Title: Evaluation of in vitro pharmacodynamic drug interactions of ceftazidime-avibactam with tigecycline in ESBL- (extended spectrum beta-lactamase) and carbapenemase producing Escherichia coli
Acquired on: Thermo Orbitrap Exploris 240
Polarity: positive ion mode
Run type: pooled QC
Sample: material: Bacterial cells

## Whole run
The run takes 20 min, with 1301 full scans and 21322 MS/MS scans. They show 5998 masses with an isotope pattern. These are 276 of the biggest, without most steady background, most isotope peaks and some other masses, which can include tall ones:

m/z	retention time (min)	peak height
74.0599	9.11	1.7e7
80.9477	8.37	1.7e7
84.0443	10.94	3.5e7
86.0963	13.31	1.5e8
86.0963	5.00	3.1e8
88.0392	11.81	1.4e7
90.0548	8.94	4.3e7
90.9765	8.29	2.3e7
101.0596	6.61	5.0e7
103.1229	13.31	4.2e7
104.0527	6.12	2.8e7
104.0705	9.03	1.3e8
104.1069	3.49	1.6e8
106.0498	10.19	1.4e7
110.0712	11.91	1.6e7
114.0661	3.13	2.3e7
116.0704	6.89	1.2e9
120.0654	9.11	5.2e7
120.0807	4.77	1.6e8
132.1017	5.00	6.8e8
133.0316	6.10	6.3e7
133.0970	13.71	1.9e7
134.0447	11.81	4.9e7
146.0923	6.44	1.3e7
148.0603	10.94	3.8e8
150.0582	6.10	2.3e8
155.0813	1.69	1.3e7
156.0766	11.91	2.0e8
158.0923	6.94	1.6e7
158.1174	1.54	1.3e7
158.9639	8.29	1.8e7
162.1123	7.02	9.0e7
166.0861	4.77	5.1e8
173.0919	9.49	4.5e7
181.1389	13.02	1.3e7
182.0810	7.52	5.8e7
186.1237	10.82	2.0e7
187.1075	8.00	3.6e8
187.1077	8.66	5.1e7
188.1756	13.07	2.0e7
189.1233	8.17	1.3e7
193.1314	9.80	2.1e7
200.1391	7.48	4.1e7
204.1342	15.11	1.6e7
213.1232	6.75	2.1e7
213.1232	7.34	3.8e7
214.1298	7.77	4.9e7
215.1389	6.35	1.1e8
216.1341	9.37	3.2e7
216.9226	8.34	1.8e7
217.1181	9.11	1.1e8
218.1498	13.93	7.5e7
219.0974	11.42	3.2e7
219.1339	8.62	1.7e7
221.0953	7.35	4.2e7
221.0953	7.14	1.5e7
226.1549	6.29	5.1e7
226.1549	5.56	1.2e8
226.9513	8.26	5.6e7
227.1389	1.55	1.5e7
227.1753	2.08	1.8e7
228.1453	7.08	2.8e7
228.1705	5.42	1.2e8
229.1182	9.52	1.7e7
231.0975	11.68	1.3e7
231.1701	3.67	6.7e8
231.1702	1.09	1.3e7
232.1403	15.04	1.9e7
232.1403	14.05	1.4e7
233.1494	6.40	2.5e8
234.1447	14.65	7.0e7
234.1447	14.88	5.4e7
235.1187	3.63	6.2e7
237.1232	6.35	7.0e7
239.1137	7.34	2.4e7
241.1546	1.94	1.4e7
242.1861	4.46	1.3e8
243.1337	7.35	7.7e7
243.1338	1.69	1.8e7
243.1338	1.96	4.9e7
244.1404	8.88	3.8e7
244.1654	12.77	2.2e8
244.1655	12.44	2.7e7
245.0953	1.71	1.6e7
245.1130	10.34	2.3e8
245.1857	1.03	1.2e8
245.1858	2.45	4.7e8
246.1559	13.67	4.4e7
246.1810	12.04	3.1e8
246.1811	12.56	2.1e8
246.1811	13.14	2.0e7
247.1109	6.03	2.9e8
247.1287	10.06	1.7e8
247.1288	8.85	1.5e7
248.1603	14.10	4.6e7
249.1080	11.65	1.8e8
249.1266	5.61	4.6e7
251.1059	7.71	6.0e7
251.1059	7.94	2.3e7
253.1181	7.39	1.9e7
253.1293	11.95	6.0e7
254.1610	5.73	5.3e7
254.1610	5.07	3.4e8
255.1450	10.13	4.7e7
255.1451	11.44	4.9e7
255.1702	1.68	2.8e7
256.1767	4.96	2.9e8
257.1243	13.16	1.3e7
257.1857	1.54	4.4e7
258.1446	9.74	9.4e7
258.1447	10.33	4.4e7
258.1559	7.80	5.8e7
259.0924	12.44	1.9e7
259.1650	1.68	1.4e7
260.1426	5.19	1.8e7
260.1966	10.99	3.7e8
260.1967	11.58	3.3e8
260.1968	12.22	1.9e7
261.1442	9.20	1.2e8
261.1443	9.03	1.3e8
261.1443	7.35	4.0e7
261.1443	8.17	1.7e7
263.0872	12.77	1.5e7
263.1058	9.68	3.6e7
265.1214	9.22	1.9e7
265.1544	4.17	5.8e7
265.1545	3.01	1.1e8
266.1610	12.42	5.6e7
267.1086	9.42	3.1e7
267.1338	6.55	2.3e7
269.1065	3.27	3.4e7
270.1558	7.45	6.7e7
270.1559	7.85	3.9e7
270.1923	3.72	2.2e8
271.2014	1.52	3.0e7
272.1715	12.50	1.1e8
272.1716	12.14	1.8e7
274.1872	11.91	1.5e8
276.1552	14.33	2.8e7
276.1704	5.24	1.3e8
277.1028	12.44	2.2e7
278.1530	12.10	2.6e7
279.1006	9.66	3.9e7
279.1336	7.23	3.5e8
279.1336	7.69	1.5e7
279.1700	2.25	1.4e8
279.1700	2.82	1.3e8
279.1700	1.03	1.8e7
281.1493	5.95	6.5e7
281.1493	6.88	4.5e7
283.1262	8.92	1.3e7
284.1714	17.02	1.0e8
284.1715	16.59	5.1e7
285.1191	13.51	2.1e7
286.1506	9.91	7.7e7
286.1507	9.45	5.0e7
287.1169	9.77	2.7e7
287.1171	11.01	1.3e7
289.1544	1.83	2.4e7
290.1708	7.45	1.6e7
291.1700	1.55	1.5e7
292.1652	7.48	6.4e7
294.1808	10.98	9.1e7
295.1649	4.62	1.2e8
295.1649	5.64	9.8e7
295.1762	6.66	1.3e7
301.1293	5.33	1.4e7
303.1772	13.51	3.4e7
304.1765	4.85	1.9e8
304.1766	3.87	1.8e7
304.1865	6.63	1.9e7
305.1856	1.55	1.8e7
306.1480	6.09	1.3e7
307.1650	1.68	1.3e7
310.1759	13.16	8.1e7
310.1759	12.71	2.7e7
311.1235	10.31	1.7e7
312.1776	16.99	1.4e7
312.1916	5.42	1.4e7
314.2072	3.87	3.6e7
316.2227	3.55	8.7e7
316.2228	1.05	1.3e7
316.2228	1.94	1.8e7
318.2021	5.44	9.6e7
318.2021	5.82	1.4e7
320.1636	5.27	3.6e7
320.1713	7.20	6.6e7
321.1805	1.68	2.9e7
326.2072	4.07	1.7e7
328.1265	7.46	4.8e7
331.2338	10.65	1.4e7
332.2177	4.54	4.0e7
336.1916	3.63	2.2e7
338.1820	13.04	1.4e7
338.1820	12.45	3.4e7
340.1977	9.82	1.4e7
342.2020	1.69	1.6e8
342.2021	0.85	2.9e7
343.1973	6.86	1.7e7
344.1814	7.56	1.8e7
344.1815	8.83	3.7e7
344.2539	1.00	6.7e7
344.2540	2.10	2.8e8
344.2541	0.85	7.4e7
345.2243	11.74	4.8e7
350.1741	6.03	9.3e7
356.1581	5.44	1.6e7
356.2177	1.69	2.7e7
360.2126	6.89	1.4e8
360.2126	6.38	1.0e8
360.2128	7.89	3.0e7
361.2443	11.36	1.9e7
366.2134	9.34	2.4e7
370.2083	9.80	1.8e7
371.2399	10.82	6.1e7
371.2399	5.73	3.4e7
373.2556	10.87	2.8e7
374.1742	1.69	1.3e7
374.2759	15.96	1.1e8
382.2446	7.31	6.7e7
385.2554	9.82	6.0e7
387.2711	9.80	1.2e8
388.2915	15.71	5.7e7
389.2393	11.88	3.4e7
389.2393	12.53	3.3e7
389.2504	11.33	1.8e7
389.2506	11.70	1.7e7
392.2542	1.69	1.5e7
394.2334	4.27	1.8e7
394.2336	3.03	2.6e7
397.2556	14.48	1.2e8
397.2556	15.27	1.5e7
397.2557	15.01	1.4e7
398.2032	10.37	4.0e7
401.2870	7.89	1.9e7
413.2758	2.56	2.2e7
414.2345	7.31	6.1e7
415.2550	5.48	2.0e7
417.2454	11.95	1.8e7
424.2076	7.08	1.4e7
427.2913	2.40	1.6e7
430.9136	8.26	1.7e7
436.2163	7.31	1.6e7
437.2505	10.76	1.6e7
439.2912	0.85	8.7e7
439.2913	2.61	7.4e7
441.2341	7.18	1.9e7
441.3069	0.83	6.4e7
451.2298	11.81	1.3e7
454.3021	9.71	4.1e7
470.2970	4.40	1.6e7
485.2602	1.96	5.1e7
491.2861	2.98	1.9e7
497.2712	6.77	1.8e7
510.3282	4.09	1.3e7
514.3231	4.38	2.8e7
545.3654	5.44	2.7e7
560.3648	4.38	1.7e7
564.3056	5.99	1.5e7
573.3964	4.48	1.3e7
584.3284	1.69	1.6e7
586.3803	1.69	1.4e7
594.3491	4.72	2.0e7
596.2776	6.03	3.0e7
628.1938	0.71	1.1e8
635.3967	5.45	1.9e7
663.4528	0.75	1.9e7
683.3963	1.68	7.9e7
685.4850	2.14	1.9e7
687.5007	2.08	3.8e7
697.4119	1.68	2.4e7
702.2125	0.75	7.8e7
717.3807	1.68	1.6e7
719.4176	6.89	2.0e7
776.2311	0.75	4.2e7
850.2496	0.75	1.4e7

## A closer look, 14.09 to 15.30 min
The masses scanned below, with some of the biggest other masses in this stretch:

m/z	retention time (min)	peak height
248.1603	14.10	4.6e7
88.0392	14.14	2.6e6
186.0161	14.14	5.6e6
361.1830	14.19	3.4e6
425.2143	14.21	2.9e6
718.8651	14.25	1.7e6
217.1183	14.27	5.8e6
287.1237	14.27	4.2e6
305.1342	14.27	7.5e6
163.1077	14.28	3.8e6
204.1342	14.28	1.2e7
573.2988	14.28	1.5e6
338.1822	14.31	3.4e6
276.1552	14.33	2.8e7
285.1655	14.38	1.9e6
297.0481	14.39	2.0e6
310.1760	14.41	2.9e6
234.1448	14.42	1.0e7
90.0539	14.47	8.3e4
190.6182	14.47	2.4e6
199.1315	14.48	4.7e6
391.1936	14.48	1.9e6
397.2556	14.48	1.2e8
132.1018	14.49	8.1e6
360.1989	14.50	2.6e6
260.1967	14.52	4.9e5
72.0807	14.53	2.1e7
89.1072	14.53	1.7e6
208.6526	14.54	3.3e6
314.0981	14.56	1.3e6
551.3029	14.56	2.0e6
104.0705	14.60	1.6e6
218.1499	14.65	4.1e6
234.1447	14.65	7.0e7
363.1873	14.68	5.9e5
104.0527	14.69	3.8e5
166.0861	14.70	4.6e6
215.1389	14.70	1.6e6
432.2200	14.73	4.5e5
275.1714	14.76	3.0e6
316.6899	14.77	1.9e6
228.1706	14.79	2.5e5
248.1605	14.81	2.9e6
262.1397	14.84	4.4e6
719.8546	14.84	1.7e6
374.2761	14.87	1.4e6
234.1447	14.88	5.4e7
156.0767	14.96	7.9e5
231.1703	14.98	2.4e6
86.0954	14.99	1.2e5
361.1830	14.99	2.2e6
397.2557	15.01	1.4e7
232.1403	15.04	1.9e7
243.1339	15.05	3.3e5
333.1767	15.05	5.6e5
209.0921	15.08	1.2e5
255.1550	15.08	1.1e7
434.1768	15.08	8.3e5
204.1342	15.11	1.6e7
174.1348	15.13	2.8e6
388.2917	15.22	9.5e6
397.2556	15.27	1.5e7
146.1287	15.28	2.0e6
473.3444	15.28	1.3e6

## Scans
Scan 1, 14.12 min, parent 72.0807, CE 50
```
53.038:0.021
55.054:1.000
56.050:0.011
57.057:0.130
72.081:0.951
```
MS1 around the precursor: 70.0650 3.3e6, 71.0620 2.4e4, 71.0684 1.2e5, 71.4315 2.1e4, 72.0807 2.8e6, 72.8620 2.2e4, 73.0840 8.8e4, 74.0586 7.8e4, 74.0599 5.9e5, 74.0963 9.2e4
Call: Composition C4H10N+; not identified further.
Peaks:
72.081 C4H10N+ precursor
55.054 C4H7+

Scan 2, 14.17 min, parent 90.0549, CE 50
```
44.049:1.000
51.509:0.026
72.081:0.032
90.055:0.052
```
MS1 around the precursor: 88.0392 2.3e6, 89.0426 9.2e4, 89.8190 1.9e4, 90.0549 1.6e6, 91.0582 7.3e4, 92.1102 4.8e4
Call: [M+H]+ of C3H7NO2; best candidate, uncertain: Alanine, CC(N)C(=O)O. Likely class: Carboxylic acids and derivatives.
Structure candidates for C3H7NO2 [M+H]+, most likely first:
Alanine, CC(N)C(=O)O: 0.51
Sarcosine, CNCC(=O)O: 0.13
not listed: 0.36
Peaks:
90.055 C3H8NO2+ precursor
44.049 C2H6N+

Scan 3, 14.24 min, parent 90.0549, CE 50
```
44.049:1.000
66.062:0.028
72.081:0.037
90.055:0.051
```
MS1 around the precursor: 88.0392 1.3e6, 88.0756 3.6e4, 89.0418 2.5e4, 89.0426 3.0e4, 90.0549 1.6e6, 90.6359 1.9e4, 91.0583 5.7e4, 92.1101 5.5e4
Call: Composition C3H8NO2+; not identified further.
Structure candidates for C3H7NO2 [M+H]+, most likely first:
Alanine, CC(N)C(=O)O: 0.05
Sarcosine, CNCC(=O)O: 0.05
beta-Alanine, NCCC(=O)O: 0.05
Methylglycinate, COC(=O)CN: 0.03
not listed: 0.82
Peaks:
90.055 C3H8NO2+ precursor
44.049 C2H6N+

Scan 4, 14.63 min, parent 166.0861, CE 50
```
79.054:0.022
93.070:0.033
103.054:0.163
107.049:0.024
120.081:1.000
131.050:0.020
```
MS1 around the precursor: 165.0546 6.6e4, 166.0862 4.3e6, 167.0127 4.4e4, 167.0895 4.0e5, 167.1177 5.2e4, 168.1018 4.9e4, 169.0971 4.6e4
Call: [M+H]+ of Phenylalanine (C9H11NO2); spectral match. C(c1ccccc1)C(N)C(=O)O.
Peaks:
131.050 C9H7O+
120.081 C8H10N+
107.049 C7H7O+
103.054 C8H7+
93.070 C7H9+
79.054 C6H7+

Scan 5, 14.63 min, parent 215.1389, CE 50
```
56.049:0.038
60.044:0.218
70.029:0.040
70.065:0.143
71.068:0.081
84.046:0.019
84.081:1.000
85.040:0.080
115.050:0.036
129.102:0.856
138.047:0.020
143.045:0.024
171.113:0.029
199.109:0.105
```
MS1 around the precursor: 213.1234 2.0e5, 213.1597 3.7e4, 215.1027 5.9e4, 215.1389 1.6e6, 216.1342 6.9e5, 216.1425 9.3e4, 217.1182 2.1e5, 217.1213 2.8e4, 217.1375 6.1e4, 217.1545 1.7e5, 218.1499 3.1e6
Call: Composition C10H19N2O3+; not identified further. Likely class: Carboxylic acids and derivatives.
Peaks:
129.102 C6H13N2O+
85.040 C3H5N2O+
84.081 C5H10N+
70.065 C4H8N+
60.044 C2H6NO+

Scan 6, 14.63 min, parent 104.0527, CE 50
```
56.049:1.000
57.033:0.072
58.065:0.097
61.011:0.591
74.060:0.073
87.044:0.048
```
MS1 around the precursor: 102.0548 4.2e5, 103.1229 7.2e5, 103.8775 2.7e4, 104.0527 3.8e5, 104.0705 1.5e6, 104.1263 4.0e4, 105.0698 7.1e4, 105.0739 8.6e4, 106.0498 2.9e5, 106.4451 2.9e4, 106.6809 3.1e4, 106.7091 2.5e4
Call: Composition C4H10NS+; not identified further. Possibly formed in the source.
Peaks:
61.011 C2H5S+
58.065 C3H8N+
56.049 C3H6N+

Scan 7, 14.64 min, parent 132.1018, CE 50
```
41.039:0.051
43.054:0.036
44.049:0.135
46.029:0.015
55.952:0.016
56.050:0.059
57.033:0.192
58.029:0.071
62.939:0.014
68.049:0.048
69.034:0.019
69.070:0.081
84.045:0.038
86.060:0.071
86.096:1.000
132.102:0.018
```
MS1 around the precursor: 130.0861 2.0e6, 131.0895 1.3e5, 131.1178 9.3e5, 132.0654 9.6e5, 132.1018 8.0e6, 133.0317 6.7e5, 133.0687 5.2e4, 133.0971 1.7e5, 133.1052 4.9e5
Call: Tentative: Leucine (C6H13NO2, [M+H]+), CC(C)CC(N)C(=O)O, or a close isomer. The spectrum does not separate it from Norleucine (CCCCC(N)C(=O)O).
Peaks:
132.102 C6H14NO2+ precursor
86.096 C5H12N+
69.070 C5H9+
44.049 C2H6N+
43.054 C3H7+
41.039 C3H5+

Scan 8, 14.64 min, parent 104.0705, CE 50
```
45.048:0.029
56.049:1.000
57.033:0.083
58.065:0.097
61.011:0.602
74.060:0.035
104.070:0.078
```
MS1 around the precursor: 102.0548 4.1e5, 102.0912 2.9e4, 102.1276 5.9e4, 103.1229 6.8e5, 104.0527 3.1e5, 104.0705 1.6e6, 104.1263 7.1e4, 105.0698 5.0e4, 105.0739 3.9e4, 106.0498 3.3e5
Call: Composition C4H10NO2+; not identified further. Possibly formed in the source.
Peaks:
104.070 C4H10NO2+ precursor
58.065 C3H8N+
57.033 C3H5O+
56.049 C3H6N+

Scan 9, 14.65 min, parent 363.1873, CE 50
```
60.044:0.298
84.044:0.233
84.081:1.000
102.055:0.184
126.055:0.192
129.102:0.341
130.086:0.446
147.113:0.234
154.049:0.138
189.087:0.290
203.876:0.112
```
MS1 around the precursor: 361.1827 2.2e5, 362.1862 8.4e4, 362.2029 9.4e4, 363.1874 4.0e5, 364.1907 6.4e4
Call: Ion C14H27N4O7+, likely [M+H]+ of C14H26N4O7; structure open.
Structure candidates for C14H26N4O7 [M+H]+, most likely first:
Ser-Glu-Lys, NCCCCC(NC(=O)C(CCC(=O)O)NC(=O)C(N)CO)C(=O)O: 0.44
not listed: 0.56
Peaks:
189.087 C7H13N2O4+
154.049 C7H8NO3+
147.113 C6H15N2O2+
130.086 C6H12NO2+
129.102 C6H13N2O+
126.055 C6H8NO2+
102.055 C4H8NO2+
84.081 C5H10N+
84.044 C4H6NO+
60.044 C2H6NO+

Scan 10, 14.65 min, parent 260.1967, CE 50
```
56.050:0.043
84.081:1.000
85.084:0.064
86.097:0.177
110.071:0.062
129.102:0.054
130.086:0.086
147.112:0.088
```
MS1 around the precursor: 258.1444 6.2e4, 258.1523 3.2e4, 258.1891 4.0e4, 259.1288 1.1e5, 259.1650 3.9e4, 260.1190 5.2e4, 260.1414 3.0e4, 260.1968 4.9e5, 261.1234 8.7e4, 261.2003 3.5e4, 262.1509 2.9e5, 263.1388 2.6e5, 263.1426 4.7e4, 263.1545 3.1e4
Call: Ion C12H26N3O3+, likely [M+H]+ of C12H25N3O3; structure open.
Peaks:
147.112 C6H15N2O2+
130.086 C6H12NO2+
129.102 C6H13N2O+
110.071 C5H8N3+
86.097 C5H12N+
84.081 C5H10N+
56.050 C3H6N+

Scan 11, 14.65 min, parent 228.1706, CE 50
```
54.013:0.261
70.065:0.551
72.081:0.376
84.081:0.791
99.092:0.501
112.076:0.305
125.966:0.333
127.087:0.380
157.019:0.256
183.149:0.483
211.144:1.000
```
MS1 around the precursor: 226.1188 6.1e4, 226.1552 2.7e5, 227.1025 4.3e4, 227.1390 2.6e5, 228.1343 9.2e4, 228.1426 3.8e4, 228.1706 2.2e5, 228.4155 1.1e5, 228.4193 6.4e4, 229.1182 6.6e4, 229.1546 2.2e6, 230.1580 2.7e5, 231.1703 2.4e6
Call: Composition C11H22N3O2+; not identified further.
Peaks:
211.144 C11H19N2O2+
183.149 C10H19N2O+
127.087 C6H11N2O+
112.076 C6H10NO+
99.092 C5H11N2+
84.081 C5H10N+
72.081 C4H10N+
70.065 C4H8N+

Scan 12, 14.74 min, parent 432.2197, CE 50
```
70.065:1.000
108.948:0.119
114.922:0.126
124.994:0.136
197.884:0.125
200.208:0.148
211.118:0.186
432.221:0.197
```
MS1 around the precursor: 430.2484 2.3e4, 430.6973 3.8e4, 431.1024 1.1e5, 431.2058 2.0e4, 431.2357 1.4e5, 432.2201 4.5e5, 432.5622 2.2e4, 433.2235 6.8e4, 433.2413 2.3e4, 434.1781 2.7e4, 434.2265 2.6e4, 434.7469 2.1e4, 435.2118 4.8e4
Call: Composition C16H30N7O7+; not identified further. This ion alone may not settle the call.
Peaks:
432.221 C16H30N7O7+ precursor
70.065 C4H8N+

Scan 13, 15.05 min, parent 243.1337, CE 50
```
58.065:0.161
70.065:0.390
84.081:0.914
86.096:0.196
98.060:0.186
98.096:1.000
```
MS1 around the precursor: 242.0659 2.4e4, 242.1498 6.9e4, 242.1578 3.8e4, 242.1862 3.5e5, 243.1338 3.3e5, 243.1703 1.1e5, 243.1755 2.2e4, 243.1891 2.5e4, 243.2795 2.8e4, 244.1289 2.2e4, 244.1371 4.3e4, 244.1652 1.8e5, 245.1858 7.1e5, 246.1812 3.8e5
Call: Composition C11H19N2O4+; not identified further.
Peaks:
98.096 C6H12N+
98.060 C5H8NO+
86.096 C5H12N+
84.081 C5H10N+
70.065 C4H8N+
58.065 C3H8N+

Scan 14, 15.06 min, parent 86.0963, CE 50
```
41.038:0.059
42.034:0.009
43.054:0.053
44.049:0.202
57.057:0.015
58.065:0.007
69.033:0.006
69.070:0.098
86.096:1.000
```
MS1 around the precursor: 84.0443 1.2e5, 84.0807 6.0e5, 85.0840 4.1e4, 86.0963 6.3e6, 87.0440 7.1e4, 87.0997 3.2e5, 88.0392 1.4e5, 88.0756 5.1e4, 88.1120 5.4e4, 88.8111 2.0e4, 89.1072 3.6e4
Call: Composition C5H12N+; not identified further. Possibly formed in the source.
Peaks:
86.096 C5H12N+ precursor
69.070 C5H9+
44.049 C2H6N+
43.054 C3H7+
42.034 C2H4N+
41.038 C3H5+

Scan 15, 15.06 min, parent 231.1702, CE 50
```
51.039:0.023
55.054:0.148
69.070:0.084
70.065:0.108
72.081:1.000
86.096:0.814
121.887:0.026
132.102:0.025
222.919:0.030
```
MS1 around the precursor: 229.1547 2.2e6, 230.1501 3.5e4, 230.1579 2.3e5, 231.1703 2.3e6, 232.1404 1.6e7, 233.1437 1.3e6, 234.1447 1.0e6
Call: [M+H]+ of C11H22N2O3. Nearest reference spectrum ValylIsoleucine, CCC(C)C(NC(=O)C(N)C(C)C)C(=O)O; the fit is partial, so an isomer is as likely. Compound class: Organic acids and derivatives / Carboxylic acids and derivatives.
Peaks:
132.102 C6H14NO2+
86.096 C5H12N+
72.081 C4H10N+
70.065 C4H8N+
55.054 C4H7+

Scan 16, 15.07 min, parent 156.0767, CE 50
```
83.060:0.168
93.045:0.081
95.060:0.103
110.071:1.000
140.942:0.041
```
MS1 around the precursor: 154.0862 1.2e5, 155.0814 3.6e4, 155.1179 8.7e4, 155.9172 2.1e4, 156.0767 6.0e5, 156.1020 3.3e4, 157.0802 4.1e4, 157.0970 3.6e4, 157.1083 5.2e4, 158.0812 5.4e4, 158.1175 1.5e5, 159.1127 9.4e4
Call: Composition C6H10N3O2+; not identified further. Likely class: Carboxylic acids and derivatives.
Peaks:
110.071 C5H8N3+
95.060 C5H7N2+
93.045 C5H5N2+
83.060 C4H7N2+

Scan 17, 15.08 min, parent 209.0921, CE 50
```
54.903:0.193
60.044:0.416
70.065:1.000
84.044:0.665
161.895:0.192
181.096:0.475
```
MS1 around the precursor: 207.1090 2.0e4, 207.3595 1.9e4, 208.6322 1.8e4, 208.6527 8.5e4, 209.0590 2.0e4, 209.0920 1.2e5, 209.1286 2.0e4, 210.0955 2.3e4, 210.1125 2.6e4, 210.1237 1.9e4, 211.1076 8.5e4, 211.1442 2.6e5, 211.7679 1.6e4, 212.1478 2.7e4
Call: Composition C10H13N2O3+; not identified further. Likely class: Carboxylic acids and derivatives.
Structure candidates, most likely first:
1,7-diazatricyclo[7.3.0.03,7]dodecane-2,6,8-trione, O=C1C2CCC(=O)N2C(=O)C2CCCN12 as [M+H]+: 0.21
Cyclo(Pro-Glu), O=C(O)CCC1NC(=O)C2CCCN2C1=O as [M+H-H2O]+: 0.10
PyroGlu-Pro, O=C1CCC(C(=O)N2CCCC2C(=O)O)N1 as [M+H-H2O]+: 0.06
not listed: 0.63
Peaks:
181.096 C9H13N2O2+
84.044 C4H6NO+
70.065 C4H8N+
60.044 C2H6NO+

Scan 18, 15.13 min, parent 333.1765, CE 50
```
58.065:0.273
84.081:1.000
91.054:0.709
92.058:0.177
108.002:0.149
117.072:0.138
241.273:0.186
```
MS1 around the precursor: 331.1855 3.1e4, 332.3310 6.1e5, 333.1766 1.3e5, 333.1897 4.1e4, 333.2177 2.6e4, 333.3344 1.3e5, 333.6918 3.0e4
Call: Ion C13H25N4O6+, likely [M+H]+ of C13H24N4O6; structure open. The spectrum may be mixed.
Peaks:
91.054 C7H7+
84.081 C5H10N+
58.065 C3H8N+

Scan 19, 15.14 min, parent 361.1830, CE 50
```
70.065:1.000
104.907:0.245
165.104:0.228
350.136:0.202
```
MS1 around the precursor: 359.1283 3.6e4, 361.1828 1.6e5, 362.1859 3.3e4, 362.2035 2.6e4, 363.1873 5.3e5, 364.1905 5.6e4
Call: Ion C13H25N6O6+, likely [M+H]+ of C13H24N6O6; structure open. This scan alone may not settle the call.
Peaks:
70.065 C4H8N+

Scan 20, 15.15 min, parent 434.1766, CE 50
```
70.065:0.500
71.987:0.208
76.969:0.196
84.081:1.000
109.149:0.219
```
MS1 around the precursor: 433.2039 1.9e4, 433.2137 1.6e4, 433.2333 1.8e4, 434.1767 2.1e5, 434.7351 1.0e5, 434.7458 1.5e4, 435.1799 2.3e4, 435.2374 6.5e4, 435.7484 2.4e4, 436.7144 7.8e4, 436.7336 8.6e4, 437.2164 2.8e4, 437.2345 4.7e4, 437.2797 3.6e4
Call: Small ions: 84.081 C5H10N+, 70.065 C4H8N+. Possible markers: 84.081 (lysine or pipecolate immonium), 70.065 (proline immonium). No formula scored well. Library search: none.

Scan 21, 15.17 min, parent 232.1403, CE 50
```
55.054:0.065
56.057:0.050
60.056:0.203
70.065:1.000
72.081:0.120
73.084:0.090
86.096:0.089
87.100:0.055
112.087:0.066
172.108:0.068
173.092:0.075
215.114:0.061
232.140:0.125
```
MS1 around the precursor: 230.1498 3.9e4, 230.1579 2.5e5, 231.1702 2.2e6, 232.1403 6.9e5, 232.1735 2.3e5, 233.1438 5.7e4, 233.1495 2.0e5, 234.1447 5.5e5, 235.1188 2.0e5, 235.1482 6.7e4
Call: Tentatively Arginylglycine, N=C(N)NCCCC(N)C(=O)NCC(=O)O or a related isomer (C8H17N5O3, [M+H]+). Likely class: Carboxylic acids and derivatives.
Peaks:
232.140 C8H18N5O3+ precursor
215.114 C8H15N4O3+
173.092 C7H13N2O3+
172.108 C7H14N3O2+
112.087 C5H10N3+
86.096 C5H12N+
72.081 C4H10N+
70.065 C4H8N+
55.054 C4H7+

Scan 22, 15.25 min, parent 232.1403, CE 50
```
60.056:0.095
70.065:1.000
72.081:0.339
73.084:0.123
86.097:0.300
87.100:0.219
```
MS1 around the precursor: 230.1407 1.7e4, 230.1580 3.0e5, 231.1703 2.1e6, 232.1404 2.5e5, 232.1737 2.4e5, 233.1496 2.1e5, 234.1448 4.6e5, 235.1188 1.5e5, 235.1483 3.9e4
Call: Tentatively Arginylglycine, N=C(N)NCCCC(N)C(=O)NCC(=O)O or a related isomer (C8H17N5O3, [M+H]+).
Peaks:
86.097 C5H12N+
72.081 C4H10N+
70.065 C4H8N+

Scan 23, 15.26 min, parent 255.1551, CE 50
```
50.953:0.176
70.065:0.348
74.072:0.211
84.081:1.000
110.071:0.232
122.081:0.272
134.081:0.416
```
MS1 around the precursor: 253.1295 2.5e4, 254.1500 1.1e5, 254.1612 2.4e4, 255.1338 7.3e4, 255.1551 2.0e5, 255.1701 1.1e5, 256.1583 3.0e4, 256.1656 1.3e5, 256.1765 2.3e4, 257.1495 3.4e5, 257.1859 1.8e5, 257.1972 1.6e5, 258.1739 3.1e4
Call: Ion C9H23N2O6+, likely [M+H]+ of C9H22N2O6; structure open. This scan alone may not settle the call. The spectrum may be mixed.
Structure candidates for C9H22N2O6 [M+H]+, most likely first:
OCC(CO)(CO)NCNC(CO)(CO)CO (in silico): 0.11
OCC(CO)N(CO)CN(CO)C(CO)CO (in silico): 0.03
not listed: 0.86
Peaks:
134.081 C5H12NO3+
122.081 C4H12NO3+
84.081 C5H10N+
70.065 C4H8N+

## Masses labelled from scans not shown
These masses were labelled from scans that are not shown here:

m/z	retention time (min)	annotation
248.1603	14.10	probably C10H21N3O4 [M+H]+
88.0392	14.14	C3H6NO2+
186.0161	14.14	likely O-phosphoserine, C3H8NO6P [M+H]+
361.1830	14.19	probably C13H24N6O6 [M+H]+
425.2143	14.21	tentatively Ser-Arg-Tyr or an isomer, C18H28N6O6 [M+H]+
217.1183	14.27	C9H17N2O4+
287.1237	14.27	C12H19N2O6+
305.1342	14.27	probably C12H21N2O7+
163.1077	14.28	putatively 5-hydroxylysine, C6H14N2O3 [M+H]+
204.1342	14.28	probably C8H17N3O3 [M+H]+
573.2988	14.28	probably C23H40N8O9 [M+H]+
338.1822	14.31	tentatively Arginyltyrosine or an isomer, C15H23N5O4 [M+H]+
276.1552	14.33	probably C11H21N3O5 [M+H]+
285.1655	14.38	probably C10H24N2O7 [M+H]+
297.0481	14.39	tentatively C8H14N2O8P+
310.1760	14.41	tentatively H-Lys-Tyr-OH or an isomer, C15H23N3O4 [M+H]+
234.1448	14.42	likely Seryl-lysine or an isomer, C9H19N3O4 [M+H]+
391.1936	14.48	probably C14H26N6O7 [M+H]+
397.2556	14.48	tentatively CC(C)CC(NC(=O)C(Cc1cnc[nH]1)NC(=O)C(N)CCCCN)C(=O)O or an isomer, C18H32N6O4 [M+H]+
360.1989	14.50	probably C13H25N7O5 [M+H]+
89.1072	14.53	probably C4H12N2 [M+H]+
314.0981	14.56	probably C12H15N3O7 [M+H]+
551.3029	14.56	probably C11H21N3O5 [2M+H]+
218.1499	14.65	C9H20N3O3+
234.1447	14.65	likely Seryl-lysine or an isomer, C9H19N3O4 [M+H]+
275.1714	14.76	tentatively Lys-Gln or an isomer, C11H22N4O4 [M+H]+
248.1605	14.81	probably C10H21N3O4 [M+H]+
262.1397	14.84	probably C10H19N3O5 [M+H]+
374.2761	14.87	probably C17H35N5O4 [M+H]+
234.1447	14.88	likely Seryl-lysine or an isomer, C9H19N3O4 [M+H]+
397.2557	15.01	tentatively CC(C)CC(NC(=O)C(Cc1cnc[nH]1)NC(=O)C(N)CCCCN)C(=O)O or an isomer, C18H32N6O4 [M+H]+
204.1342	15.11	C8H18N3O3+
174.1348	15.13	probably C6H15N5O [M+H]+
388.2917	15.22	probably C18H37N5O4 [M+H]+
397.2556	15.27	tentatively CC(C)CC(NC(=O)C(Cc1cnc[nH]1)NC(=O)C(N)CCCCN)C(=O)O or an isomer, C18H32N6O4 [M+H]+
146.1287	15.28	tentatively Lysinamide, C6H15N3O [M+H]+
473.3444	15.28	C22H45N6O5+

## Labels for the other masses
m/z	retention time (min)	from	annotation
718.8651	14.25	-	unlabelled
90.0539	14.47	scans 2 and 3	tentatively Alanine, C3H7NO2 [M+H]+
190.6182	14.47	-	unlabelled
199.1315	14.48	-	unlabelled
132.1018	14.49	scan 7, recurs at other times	tentatively Leucine or an isomer, C6H13NO2 [M+H]+ (perhaps background, or a peak's tail)
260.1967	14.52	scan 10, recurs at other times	probably C12H25N3O3 [M+H]+ (perhaps background, or a peak's tail)
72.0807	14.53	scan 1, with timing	probably [M+H-NH3]+ of the molecule that gives 89.1072 (C4H12N2)
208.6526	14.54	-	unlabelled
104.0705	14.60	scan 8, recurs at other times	C4H10NO2+ (perhaps background, or a peak's tail)
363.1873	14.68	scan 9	probably C14H26N4O7 [M+H]+
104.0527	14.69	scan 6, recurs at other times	C4H10NS+ (perhaps background, or a peak's tail)
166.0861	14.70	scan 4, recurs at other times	putatively Phenylalanine, C9H11NO2 [M+H]+ (perhaps background, or a peak's tail)
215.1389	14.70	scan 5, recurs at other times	C10H19N2O3+ (perhaps background, or a peak's tail)
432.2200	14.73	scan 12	probably C16H30N7O7+
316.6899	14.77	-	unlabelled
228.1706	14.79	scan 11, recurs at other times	C11H22N3O2+ (perhaps background, or a peak's tail)
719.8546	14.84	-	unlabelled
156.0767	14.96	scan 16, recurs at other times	C6H10N3O2+ (perhaps background, or a peak's tail)
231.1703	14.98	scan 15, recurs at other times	tentatively ValylIsoleucine or an isomer, C11H22N2O3 [M+H]+ (perhaps background, or a peak's tail)
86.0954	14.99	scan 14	C5H12N+
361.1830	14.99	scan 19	probably C13H24N6O6 [M+H]+
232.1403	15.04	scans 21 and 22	tentatively Arginylglycine or an isomer, C8H17N5O3 [M+H]+
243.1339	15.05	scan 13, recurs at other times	C11H19N2O4+ (perhaps background, or a peak's tail)
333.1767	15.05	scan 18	probably C13H24N4O6 [M+H]+ (the spectrum may be mixed)
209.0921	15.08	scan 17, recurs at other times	C10H13N2O3+ (perhaps background, or a peak's tail)
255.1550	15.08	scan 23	probably C9H22N2O6 [M+H]+ (the spectrum may be mixed)
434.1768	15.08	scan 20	unlabelled

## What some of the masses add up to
- At 14.53 min, 2 masses probably come from one molecule, C4H12N2: 89.1072 [M+H]+ and 72.0807 [M+H-NH3]+.